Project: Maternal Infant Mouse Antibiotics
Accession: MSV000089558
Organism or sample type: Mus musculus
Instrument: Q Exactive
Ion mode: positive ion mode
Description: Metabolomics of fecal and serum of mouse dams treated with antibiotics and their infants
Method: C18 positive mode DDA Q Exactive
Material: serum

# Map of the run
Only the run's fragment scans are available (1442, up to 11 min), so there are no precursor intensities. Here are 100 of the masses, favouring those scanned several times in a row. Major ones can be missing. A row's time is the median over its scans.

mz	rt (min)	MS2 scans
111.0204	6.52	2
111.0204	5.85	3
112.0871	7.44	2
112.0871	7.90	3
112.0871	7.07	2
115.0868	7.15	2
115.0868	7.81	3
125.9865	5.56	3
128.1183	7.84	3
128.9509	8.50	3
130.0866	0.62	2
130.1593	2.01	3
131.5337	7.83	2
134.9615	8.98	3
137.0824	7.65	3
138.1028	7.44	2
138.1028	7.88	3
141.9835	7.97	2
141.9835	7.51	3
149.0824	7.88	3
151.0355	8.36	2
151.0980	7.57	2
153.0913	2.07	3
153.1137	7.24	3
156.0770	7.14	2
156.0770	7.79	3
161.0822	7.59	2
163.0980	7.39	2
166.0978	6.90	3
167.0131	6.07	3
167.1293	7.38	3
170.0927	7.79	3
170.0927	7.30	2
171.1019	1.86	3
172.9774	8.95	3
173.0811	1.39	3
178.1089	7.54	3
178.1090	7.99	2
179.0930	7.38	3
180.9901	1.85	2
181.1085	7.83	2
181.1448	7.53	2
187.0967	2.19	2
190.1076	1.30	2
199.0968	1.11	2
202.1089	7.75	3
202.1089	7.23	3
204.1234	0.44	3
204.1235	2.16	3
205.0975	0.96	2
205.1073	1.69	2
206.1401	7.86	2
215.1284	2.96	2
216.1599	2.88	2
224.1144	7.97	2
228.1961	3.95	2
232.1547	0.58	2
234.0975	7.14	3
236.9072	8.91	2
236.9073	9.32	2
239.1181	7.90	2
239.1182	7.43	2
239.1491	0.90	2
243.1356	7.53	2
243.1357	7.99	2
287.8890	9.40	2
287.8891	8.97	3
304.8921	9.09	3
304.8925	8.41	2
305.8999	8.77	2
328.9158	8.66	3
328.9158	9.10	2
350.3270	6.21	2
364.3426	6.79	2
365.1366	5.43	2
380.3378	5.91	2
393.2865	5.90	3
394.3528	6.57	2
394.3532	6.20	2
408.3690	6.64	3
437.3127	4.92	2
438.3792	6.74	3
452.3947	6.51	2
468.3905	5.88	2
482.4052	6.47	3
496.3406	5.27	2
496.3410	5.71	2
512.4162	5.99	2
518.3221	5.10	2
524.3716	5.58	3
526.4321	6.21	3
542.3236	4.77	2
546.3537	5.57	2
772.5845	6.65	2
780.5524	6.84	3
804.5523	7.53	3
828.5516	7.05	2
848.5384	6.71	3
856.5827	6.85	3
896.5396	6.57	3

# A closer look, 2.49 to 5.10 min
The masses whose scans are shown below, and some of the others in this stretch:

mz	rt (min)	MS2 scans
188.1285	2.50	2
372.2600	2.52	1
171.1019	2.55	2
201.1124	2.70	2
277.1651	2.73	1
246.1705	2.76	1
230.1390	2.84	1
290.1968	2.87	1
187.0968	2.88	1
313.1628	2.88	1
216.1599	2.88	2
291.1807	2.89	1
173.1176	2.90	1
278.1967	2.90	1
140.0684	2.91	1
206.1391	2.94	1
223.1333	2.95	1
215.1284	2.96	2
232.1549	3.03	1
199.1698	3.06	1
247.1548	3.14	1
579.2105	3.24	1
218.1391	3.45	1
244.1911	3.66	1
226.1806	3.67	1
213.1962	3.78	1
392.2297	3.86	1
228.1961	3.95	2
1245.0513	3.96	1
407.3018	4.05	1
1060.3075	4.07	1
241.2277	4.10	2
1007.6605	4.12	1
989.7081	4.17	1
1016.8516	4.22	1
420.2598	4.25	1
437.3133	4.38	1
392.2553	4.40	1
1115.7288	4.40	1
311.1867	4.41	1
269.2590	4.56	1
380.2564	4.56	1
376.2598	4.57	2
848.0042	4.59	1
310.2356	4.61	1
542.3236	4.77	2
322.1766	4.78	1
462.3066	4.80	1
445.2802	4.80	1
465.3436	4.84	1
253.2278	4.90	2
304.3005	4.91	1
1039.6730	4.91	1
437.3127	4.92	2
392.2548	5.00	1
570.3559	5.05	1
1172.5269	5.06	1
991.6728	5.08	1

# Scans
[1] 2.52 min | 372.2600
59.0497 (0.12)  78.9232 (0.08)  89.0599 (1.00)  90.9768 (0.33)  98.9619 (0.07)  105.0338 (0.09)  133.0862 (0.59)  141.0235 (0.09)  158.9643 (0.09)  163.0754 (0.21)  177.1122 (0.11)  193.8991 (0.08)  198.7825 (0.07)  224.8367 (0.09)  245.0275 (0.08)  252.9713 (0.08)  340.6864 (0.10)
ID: Ion C16H38NO8+, likely [M+NH4]+ of C16H34O8; structure open. This scan alone may not settle the call. Estimated probability 0.92.
Possible structures for C16H34O8 [M+NH4]+ (probability):
- COCCOCCOCCOCCOCCOCCOCCOC (0.13)
- not listed (0.87)
Peak formulas, by exact mass:
- 59.0497: C3H7O+
- 89.0599: C4H9O2+
- 105.0338: C7H5O+
- 133.0862: C6H13O3+
- 163.0754: C10H11O2+
- 177.1122: C8H17O4+

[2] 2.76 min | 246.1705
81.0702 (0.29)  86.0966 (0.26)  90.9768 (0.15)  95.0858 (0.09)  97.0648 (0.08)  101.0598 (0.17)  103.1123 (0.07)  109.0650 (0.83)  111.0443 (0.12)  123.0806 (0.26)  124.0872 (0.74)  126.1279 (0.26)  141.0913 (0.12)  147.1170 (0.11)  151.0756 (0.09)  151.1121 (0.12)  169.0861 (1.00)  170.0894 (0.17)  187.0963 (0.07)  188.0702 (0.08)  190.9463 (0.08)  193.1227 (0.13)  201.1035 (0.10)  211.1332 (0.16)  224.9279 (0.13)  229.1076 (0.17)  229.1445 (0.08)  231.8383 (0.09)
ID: The ion is C12H24NO4+. Estimated probability 1.00.
Peak formulas, by exact mass:
- 81.0702: C6H9+
- 95.0858: C7H11+
- 97.0648: C6H9O+
- 101.0598: C5H9O2+
- 103.1123: C6H15O+
- 109.0650: C7H9O+
- 111.0443: C6H7O2+
- 123.0806: C8H11O+
- 141.0913: C8H13O2+
- 147.1170: C11H15+
- 151.0756: C9H11O2+
- 151.1121: C10H15O+
- 169.0861: C9H13O3+
- 187.0963: C9H15O4+ loss of C3H9N
- 193.1227: C12H17O2+ loss of 2 H2O + NH3
- 211.1332: C12H19O3+ loss of H2O + NH3
- 229.1445: C12H21O4+ loss of NH3

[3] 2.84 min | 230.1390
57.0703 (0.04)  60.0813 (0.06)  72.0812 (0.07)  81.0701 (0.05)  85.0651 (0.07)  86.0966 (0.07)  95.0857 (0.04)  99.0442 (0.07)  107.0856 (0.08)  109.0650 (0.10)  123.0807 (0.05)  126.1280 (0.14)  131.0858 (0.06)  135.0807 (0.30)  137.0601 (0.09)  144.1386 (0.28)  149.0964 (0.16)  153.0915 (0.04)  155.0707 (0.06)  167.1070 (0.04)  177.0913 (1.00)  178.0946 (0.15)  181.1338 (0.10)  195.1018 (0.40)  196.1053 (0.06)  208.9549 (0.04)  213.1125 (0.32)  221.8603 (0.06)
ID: The ion is C11H20NO4+. Estimated probability 1.00.
Peak formulas, by exact mass:
- 81.0701: C6H9+
- 85.0651: C5H9O+
- 95.0857: C7H11+
- 99.0442: C5H7O2+
- 107.0856: C8H11+
- 109.0650: C7H9O+
- 123.0807: C8H11O+
- 131.0858: C10H11+
- 135.0807: C9H11O+
- 137.0601: C8H9O2+
- 149.0964: C10H13O+
- 153.0915: C9H13O2+ loss of C2H7NO2
- 155.0707: C8H11O3+ loss of C3H9NO
- 167.1070: C10H15O2+ loss of CH5NO2
- 177.0913: C11H13O2+ loss of 2 H2O + NH3
- 195.1018: C11H15O3+ loss of H2O + NH3
- 213.1125: C11H17O4+ loss of NH3

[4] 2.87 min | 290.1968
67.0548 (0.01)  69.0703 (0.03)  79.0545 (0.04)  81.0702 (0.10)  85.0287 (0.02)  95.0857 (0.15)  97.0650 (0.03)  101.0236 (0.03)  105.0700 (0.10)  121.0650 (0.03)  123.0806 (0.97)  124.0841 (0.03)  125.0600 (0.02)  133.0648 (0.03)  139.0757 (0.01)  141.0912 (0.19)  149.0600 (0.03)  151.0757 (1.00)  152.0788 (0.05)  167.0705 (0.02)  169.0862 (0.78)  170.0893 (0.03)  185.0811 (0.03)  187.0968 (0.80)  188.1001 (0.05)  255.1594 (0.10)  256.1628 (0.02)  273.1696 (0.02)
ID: Ion C14H28NO5+, likely [M+NH4]+ of C14H24O5; structure open. Estimated probability 0.99.
Peak formulas, by exact mass:
- 81.0702: C6H9+
- 95.0857: C7H11+
- 105.0700: C8H9+
- 123.0806: C8H11O+
- 141.0912: C8H13O2+
- 151.0757: C9H11O2+
- 187.0968: C9H15O4+
- 255.1594: C14H23O4+ loss of H2O + NH3

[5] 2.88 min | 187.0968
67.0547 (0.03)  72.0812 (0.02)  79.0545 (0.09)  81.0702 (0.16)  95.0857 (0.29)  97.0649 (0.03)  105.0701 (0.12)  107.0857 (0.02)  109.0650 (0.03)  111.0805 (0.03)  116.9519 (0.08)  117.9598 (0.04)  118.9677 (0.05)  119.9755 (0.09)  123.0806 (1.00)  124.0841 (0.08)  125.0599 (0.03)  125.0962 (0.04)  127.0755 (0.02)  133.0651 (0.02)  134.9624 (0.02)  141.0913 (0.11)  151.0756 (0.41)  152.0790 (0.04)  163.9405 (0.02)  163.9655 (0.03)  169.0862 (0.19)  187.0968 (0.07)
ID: The ion is C9H15O4+. Estimated probability 1.00.
Peak formulas, by exact mass:
- 79.0545: C6H7+
- 81.0702: C6H9+
- 95.0857: C7H11+ loss of C2H4O4
- 105.0701: C8H9+
- 123.0806: C8H11O+ loss of CH2O2 + H2O
- 141.0913: C8H13O2+ loss of CH2O2
- 151.0756: C9H11O2+ loss of 2 H2O
- 169.0862: C9H13O3+ loss of H2O
- 187.0968: C9H15O4+ (precursor)

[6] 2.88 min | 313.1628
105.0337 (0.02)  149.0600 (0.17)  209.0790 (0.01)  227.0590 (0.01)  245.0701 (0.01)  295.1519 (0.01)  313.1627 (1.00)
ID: Ion C14H26NaO6+, likely [M+Na]+ of C14H26O6; structure open. Another ion of the same compound would help confirm this. Estimated probability 0.92.
Peak formulas, by exact mass:
- 105.0337: C7H5O+
- 149.0600: C9H9O2+
- 295.1519: C14H24NaO5+ loss of H2O
- 313.1627: C14H26NaO6+ (precursor)

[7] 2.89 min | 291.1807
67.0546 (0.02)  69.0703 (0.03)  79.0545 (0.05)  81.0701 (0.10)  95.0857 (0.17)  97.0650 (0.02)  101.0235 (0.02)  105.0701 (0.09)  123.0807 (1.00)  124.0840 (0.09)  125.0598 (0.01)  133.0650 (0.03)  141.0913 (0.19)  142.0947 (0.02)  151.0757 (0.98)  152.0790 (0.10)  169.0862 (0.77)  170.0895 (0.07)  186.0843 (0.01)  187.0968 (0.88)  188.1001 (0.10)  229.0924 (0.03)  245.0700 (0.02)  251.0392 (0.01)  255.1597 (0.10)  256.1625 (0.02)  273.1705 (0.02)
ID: Appears at about the same time as scan 6, and together they fit one molecule, C14H26O6, as [M+Na]+ there and [M+H]+ here. So this ion is probably C14H27O6+.
Peak formulas, by exact mass:
- 79.0545: C6H7+
- 81.0701: C6H9+
- 95.0857: C7H11+
- 105.0701: C8H9+
- 123.0807: C8H11O+
- 141.0913: C8H13O2+
- 151.0757: C9H11O2+
- 187.0968: C9H15O4+
- 255.1597: C14H23O4+ loss of 2 H2O

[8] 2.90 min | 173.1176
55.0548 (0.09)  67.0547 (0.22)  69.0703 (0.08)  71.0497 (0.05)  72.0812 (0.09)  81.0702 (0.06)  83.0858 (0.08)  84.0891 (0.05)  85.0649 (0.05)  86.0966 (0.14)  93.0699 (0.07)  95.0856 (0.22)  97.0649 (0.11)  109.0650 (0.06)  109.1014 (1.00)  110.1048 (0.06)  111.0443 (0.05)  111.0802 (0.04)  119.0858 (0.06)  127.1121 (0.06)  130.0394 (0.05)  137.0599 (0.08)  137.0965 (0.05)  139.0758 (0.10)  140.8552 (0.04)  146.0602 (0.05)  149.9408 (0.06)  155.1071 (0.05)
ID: Level 4: C9H17O3+.
Peak formulas, by exact mass:
- 55.0548: C4H7+
- 67.0547: C5H7+
- 69.0703: C5H9+
- 71.0497: C4H7O+
- 81.0702: C6H9+ loss of C3H8O3
- 83.0858: C6H11+ loss of C3H6O3
- 85.0649: C5H9O+ loss of C4H8O2
- 93.0699: C7H9+
- 95.0856: C7H11+ loss of C2H6O3
- 97.0649: C6H9O+ loss of C3H8O2
- 109.0650: C7H9O+
- 109.1014: C8H13+ loss of CH2O2 + H2O
- 111.0443: C6H7O2+
- 111.0802: C7H11O+ loss of C2H6O2
- 119.0858: C9H11+ loss of 3 H2O
- 127.1121: C8H15O+ loss of CH2O2
- 137.0965: C9H13O+ loss of 2 H2O
- 139.0758: C8H11O2+
- 155.1071: C9H15O2+ loss of H2O

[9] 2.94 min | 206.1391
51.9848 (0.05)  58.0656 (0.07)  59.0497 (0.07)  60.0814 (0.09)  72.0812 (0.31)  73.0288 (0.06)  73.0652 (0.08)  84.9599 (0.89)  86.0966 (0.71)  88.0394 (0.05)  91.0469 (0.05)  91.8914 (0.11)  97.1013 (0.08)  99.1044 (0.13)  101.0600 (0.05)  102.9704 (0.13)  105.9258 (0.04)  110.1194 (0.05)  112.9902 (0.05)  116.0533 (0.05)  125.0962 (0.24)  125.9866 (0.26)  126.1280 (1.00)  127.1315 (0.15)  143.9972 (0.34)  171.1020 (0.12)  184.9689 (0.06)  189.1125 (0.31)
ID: The ion is C9H20NO4+. Estimated probability 1.00.
Peak formulas, by exact mass:
- 59.0497: C3H7O+
- 73.0288: C3H5O2+
- 73.0652: C4H9O+
- 97.1013: C7H13+
- 101.0600: C5H9O2+
- 125.0962: C8H13O+
- 171.1020: C9H15O3+ loss of H2O + NH3
- 189.1125: C9H17O4+ loss of NH3

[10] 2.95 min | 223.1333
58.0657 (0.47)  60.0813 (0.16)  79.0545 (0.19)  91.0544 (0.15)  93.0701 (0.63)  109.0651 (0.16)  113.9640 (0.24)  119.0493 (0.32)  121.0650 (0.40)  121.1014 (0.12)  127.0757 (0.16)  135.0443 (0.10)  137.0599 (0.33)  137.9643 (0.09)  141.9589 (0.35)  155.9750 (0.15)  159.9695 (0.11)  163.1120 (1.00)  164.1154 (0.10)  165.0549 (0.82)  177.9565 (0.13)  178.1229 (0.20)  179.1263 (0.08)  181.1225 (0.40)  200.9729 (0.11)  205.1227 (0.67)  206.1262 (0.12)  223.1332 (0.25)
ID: Ion C13H19O3+, likely [M+H]+ of C13H18O3; structure open. Estimated probability 0.95.
Peak formulas, by exact mass:
- 79.0545: C6H7+
- 91.0544: C7H7+
- 93.0701: C7H9+
- 109.0651: C7H9O+
- 119.0493: C8H7O+
- 121.0650: C8H9O+
- 121.1014: C9H13+
- 127.0757: C7H11O2+ loss of C6H8O
- 135.0443: C8H7O2+ loss of C5H12O
- 137.0599: C8H9O2+ loss of C5H10O
- 163.1120: C11H15O+ loss of C2H4O2
- 165.0549: C9H9O3+ loss of C4H10
- 181.1225: C11H17O2+ loss of C2H2O
- 205.1227: C13H17O2+ loss of H2O
- 223.1332: C13H19O3+ (precursor)

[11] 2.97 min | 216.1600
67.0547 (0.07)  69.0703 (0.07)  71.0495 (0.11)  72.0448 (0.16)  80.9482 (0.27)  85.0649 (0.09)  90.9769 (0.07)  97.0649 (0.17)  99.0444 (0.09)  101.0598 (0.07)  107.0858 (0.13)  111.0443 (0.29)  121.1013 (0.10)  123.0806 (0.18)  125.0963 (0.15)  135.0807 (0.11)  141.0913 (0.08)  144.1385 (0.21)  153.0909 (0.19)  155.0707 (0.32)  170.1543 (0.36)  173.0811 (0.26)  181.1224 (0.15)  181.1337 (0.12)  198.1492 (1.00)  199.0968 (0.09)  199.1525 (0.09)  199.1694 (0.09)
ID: Ion C11H22NO3+, likely [M+H]+ of C11H21NO3; structure open. Estimated probability 0.85.
Possible structures for C11H21NO3 [M+H]+ (probability):
- CN(C)C(=O)CCCCCCCC(=O)O (in silico) (0.19)
- Ala-C8:0, CCCCCCCC(=O)NC(C)C(=O)O (0.03)
- not listed (0.78)
Peak formulas, by exact mass:
- 67.0547: C5H7+
- 69.0703: C5H9+
- 71.0495: C4H7O+
- 72.0448: C3H6NO+
- 85.0649: C5H9O+
- 97.0649: C6H9O+
- 99.0444: C5H7O2+
- 101.0598: C5H9O2+
- 107.0858: C8H11+
- 111.0443: C6H7O2+
- 121.1013: C9H13+
- 123.0806: C8H11O+
- 125.0963: C8H13O+ loss of C3H9NO2
- 135.0807: C9H11O+
- 141.0913: C8H13O2+ loss of C3H9NO
- 144.1385: C8H18NO+ loss of C3H4O2
- 153.0909: C9H13O2+
- 170.1543: C10H20NO+ loss of CH2O2
- 181.1224: C11H17O2+ loss of H2O + NH3
- 198.1492: C11H20NO2+ loss of H2O

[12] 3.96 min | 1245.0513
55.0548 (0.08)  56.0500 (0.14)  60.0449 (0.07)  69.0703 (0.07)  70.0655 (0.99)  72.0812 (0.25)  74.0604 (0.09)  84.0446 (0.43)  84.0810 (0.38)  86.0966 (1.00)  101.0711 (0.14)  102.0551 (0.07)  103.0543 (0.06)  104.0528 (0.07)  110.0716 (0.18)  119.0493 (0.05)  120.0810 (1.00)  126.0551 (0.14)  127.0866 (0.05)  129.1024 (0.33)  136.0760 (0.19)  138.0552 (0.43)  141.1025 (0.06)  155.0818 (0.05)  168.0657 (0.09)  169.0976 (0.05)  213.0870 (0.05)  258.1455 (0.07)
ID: Low-mass fragments fit 169.0976 C8H13N2O2+, 168.0657 C8H10NO3+, 155.0818 C7H11N2O2+, 141.1025 C7H13N2O+, 138.0552 C7H8NO2+, 136.0760 C8H10NO+, 129.1024 C6H13N2O+, 127.0866 C6H11N2O+, 126.0551 C6H8NO2+, 120.0810 C8H10N+, 110.0716 C5H8N3+, 103.0543 C8H7+, 102.0551 C4H8NO2+, 101.0711 C4H9N2O+, 86.0966 C5H12N+, 84.0810 C5H10N+, 84.0446 C4H6NO+, 74.0604 C3H8NO+, 72.0812 C4H10N+, 70.0655 C4H8N+, 69.0703 C5H9+, 60.0449 C2H6NO+, 56.0500 C3H6N+. Commonly read as 136.0760 (tyrosine immonium), 120.0810 (phenylalanine immonium), 110.0716 (histidine immonium), though other structures fit.

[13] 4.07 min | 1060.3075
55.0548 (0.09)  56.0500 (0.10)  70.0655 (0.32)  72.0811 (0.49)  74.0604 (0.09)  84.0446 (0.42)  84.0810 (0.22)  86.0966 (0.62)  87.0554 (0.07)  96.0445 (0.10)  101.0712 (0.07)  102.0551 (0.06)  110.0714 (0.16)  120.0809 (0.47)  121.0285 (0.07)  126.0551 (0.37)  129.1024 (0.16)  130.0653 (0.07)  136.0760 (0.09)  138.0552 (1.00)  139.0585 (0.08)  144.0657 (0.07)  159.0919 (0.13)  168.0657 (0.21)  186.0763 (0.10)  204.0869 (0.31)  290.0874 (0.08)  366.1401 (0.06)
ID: Low-mass fragments fit 168.0657 C8H10NO3+, 159.0919 C10H11N2+, 144.0657 C6H10NO3+, 138.0552 C7H8NO2+, 136.0760 C8H10NO+, 130.0653 C9H8N+, 129.1024 C6H13N2O+, 126.0551 C6H8NO2+, 120.0809 C8H10N+, 110.0714 C5H8N3+, 102.0551 C4H8NO2+, 101.0712 C4H9N2O+, 96.0445 C5H6NO+, 87.0554 C3H7N2O+, 86.0966 C5H12N+, 84.0810 C5H10N+, 84.0446 C4H6NO+, 74.0604 C3H8NO+, 72.0811 C4H10N+, 70.0655 C4H8N+, 56.0500 C3H6N+, 55.0548 C4H7+. Commonly read as 120.0809 (phenylalanine immonium), 110.0714 (histidine immonium), 86.0966 (leucine or isoleucine immonium), though other structures fit.

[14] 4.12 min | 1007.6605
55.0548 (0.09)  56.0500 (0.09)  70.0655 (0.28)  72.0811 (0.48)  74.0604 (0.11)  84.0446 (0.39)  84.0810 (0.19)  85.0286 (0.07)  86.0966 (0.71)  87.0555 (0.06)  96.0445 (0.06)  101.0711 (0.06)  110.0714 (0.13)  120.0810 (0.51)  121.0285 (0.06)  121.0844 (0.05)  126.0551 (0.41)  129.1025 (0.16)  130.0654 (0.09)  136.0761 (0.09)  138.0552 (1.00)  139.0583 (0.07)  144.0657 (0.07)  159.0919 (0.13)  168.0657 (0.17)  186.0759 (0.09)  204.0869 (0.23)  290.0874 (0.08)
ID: Low-mass fragments fit 168.0657 C8H10NO3+, 159.0919 C10H11N2+, 144.0657 C6H10NO3+, 138.0552 C7H8NO2+, 136.0761 C8H10NO+, 130.0654 C9H8N+, 129.1025 C6H13N2O+, 126.0551 C6H8NO2+, 120.0810 C8H10N+, 110.0714 C5H8N3+, 101.0711 C4H9N2O+, 96.0445 C5H6NO+, 87.0555 C3H7N2O+, 86.0966 C5H12N+, 85.0286 C4H5O2+, 84.0810 C5H10N+, 84.0446 C4H6NO+, 74.0604 C3H8NO+, 72.0811 C4H10N+, 70.0655 C4H8N+, 56.0500 C3H6N+, 55.0548 C4H7+. Commonly read as 120.0810 (phenylalanine immonium), 86.0966 (leucine or isoleucine immonium), 84.0810 (lysine or pipecolate immonium), though other structures fit.

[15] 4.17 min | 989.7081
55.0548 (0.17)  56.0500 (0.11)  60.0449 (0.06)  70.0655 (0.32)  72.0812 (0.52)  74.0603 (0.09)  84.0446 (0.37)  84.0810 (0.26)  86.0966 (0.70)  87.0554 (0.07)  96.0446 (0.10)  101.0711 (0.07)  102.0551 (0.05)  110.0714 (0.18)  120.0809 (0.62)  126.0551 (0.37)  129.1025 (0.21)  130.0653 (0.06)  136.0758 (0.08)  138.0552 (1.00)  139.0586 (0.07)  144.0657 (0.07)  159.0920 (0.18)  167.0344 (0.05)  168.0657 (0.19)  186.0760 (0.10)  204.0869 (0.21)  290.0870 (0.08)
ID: Low-mass fragments fit 168.0657 C8H10NO3+, 159.0920 C10H11N2+, 144.0657 C6H10NO3+, 138.0552 C7H8NO2+, 136.0758 C8H10NO+, 130.0653 C9H8N+, 129.1025 C6H13N2O+, 126.0551 C6H8NO2+, 120.0809 C8H10N+, 110.0714 C5H8N3+, 102.0551 C4H8NO2+, 101.0711 C4H9N2O+, 96.0446 C5H6NO+, 87.0554 C3H7N2O+, 86.0966 C5H12N+, 84.0810 C5H10N+, 84.0446 C4H6NO+, 74.0603 C3H8NO+, 72.0812 C4H10N+, 70.0655 C4H8N+, 60.0449 C2H6NO+, 56.0500 C3H6N+. Commonly read as 159.0920 (tryptophan immonium), 120.0809 (phenylalanine immonium), 110.0714 (histidine immonium), though other structures fit.

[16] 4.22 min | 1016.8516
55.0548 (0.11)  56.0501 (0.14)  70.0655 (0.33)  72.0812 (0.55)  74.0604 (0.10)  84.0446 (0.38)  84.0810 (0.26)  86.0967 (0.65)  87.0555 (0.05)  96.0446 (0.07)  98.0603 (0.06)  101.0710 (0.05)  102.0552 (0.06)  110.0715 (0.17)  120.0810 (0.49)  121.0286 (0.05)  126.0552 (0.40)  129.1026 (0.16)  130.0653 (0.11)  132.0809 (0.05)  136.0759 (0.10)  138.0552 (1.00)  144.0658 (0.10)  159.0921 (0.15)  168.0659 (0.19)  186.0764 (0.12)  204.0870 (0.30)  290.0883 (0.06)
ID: Low-mass fragments fit 168.0659 C8H10NO3+, 159.0921 C10H11N2+, 144.0658 C6H10NO3+, 138.0552 C7H8NO2+, 136.0759 C8H10NO+, 130.0653 C9H8N+, 129.1026 C6H13N2O+, 126.0552 C6H8NO2+, 120.0810 C8H10N+, 110.0715 C5H8N3+, 102.0552 C4H8NO2+, 101.0710 C4H9N2O+, 98.0603 C5H8NO+, 96.0446 C5H6NO+, 86.0967 C5H12N+, 84.0810 C5H10N+, 84.0446 C4H6NO+, 74.0604 C3H8NO+, 72.0812 C4H10N+, 70.0655 C4H8N+, 55.0548 C4H7+. Commonly read as 159.0921 (tryptophan immonium), 120.0810 (phenylalanine immonium), 110.0715 (histidine immonium), though other structures fit.

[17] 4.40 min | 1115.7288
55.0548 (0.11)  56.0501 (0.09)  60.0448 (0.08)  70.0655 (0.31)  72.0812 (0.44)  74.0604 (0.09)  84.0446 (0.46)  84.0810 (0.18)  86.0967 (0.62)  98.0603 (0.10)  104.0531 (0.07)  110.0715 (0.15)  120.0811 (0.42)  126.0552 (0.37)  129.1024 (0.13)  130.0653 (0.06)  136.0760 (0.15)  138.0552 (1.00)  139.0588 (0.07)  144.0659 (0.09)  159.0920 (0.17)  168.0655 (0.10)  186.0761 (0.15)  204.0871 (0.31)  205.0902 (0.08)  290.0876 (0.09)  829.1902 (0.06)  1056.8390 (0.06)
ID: Low-mass fragments fit 168.0655 C8H10NO3+, 159.0920 C10H11N2+, 144.0659 C6H10NO3+, 138.0552 C7H8NO2+, 136.0760 C8H10NO+, 130.0653 C9H8N+, 129.1024 C6H13N2O+, 126.0552 C6H8NO2+, 120.0811 C8H10N+, 110.0715 C5H8N3+, 98.0603 C5H8NO+, 86.0967 C5H12N+, 84.0810 C5H10N+, 84.0446 C4H6NO+, 74.0604 C3H8NO+, 72.0812 C4H10N+, 70.0655 C4H8N+, 60.0448 C2H6NO+, 55.0548 C4H7+. Commonly read as 159.0920 (tryptophan immonium), 120.0811 (phenylalanine immonium), 110.0715 (histidine immonium), though other structures fit.

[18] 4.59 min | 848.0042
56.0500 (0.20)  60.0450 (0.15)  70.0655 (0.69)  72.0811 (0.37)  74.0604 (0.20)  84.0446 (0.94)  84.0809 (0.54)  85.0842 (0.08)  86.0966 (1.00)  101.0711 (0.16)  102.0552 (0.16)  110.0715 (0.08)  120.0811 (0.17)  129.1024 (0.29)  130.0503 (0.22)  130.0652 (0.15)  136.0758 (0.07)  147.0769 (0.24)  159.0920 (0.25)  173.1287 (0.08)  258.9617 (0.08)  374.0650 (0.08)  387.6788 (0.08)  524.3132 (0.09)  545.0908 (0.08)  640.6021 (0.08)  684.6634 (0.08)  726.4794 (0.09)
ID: Low-mass fragments fit 173.1287 C8H17N2O2+, 159.0920 C10H11N2+, 147.0769 C5H11N2O3+, 136.0758 C8H10NO+, 130.0652 C9H8N+, 130.0503 C5H8NO3+, 129.1024 C6H13N2O+, 120.0811 C8H10N+, 110.0715 C5H8N3+, 102.0552 C4H8NO2+, 101.0711 C4H9N2O+, 86.0966 C5H12N+, 84.0809 C5H10N+, 84.0446 C4H6NO+, 74.0604 C3H8NO+, 72.0811 C4H10N+, 70.0655 C4H8N+, 60.0450 C2H6NO+, 56.0500 C3H6N+. Commonly read as 159.0920 (tryptophan immonium), 130.0652 (indole methylene), 120.0811 (phenylalanine immonium), though other structures fit.

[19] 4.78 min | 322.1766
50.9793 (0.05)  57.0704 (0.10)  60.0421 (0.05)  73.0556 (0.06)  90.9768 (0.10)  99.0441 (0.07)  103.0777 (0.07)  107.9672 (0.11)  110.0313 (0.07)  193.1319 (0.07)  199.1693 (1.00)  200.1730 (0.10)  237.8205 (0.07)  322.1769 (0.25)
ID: Ion formula probably C16H24N3O4+. Another ion of the same compound would help confirm this.

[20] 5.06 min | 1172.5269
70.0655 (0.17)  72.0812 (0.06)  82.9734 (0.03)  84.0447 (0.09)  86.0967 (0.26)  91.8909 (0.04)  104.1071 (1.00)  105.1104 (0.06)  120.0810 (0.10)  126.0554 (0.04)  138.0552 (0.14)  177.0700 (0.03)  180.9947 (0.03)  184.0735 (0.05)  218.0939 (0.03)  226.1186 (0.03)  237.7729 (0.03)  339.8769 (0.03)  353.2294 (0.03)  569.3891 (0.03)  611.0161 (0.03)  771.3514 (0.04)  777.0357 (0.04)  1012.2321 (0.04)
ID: Low-mass fragments fit 138.0552 C7H8NO2+, 120.0810 C8H10N+, 104.1071 C5H14NO+, 86.0967 C5H12N+, 84.0447 C4H6NO+, 72.0812 C4H10N+, 70.0655 C4H8N+. Commonly read as 104.1071 (choline), 70.0655 (proline immonium), though other structures fit.

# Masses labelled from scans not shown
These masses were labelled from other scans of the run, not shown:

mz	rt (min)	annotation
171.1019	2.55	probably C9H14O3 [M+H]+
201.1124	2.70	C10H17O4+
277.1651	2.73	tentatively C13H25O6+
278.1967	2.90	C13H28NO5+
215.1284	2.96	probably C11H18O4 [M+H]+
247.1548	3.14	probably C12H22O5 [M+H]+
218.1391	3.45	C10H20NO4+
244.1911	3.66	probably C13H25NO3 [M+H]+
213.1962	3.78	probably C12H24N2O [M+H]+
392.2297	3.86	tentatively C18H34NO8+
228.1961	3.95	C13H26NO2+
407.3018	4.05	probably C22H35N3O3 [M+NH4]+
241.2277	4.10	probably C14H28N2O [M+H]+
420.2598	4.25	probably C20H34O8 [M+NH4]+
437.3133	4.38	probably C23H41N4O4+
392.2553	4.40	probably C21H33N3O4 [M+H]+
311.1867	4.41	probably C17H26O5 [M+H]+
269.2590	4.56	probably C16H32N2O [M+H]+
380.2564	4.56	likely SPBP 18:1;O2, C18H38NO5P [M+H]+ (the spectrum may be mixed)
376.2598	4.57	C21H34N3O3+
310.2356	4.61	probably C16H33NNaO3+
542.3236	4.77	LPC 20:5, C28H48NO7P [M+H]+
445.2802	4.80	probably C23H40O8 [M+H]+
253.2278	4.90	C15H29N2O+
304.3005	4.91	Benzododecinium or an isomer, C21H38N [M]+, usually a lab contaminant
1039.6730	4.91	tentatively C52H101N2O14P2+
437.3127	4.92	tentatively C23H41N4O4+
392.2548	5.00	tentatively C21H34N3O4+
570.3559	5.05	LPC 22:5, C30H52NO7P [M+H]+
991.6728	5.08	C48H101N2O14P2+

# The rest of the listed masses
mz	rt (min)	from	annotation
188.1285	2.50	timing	probably [M+NH4]+ of the molecule that gives 171.1019 (C9H14O3)
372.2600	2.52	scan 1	probably C16H34O8 [M+NH4]+
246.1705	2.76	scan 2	C12H24NO4+
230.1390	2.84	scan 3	C11H20NO4+
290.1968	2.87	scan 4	probably C14H24O5 [M+NH4]+
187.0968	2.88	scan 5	C9H15O4+
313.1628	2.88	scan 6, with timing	probably [M+Na]+ of the molecule that gives 291.1807 (C14H26O6)
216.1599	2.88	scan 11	probably C11H21NO3 [M+H]+
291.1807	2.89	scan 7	probably C14H26O6 [M+H]+
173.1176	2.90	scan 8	C9H17O3+
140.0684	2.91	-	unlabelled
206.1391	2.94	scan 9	C9H20NO4+
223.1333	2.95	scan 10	probably C13H18O3 [M+H]+
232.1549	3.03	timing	probably [M+NH4]+ of the molecule that gives 215.1284 (C11H18O4)
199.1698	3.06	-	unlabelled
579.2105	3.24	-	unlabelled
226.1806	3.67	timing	probably [M+H-H2O]+ of the molecule that gives 244.1911 (C13H25NO3)
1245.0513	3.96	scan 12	unlabelled
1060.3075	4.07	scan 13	unlabelled
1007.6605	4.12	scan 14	unlabelled
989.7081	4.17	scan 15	unlabelled
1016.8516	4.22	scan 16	unlabelled
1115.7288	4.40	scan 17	unlabelled
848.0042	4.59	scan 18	unlabelled
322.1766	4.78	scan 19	tentatively C16H24N3O4+
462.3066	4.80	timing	probably [M+NH4]+ of the molecule that gives 445.2802 (C23H40O8)
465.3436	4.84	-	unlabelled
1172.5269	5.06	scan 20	unlabelled

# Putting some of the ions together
- At 2.55 min, 2 masses probably come from one molecule, C9H14O3: 171.1019 [M+H]+ and 188.1285 [M+NH4]+.
- At 2.89 min, 2 masses probably come from one molecule, C14H26O6: 291.1807 [M+H]+ and 313.1628 [M+Na]+.
- At 2.96 min, 2 masses probably come from one molecule, C11H18O4: 215.1284 [M+H]+ and 232.1549 [M+NH4]+.
- At 3.66 min, 2 masses probably come from one molecule, C13H25NO3: 244.1911 [M+H]+ and 226.1806 [M+H-H2O]+.
- At 4.80 min, 2 masses probably come from one molecule, C23H40O8: 445.2802 [M+H]+ and 462.3066 [M+NH4]+.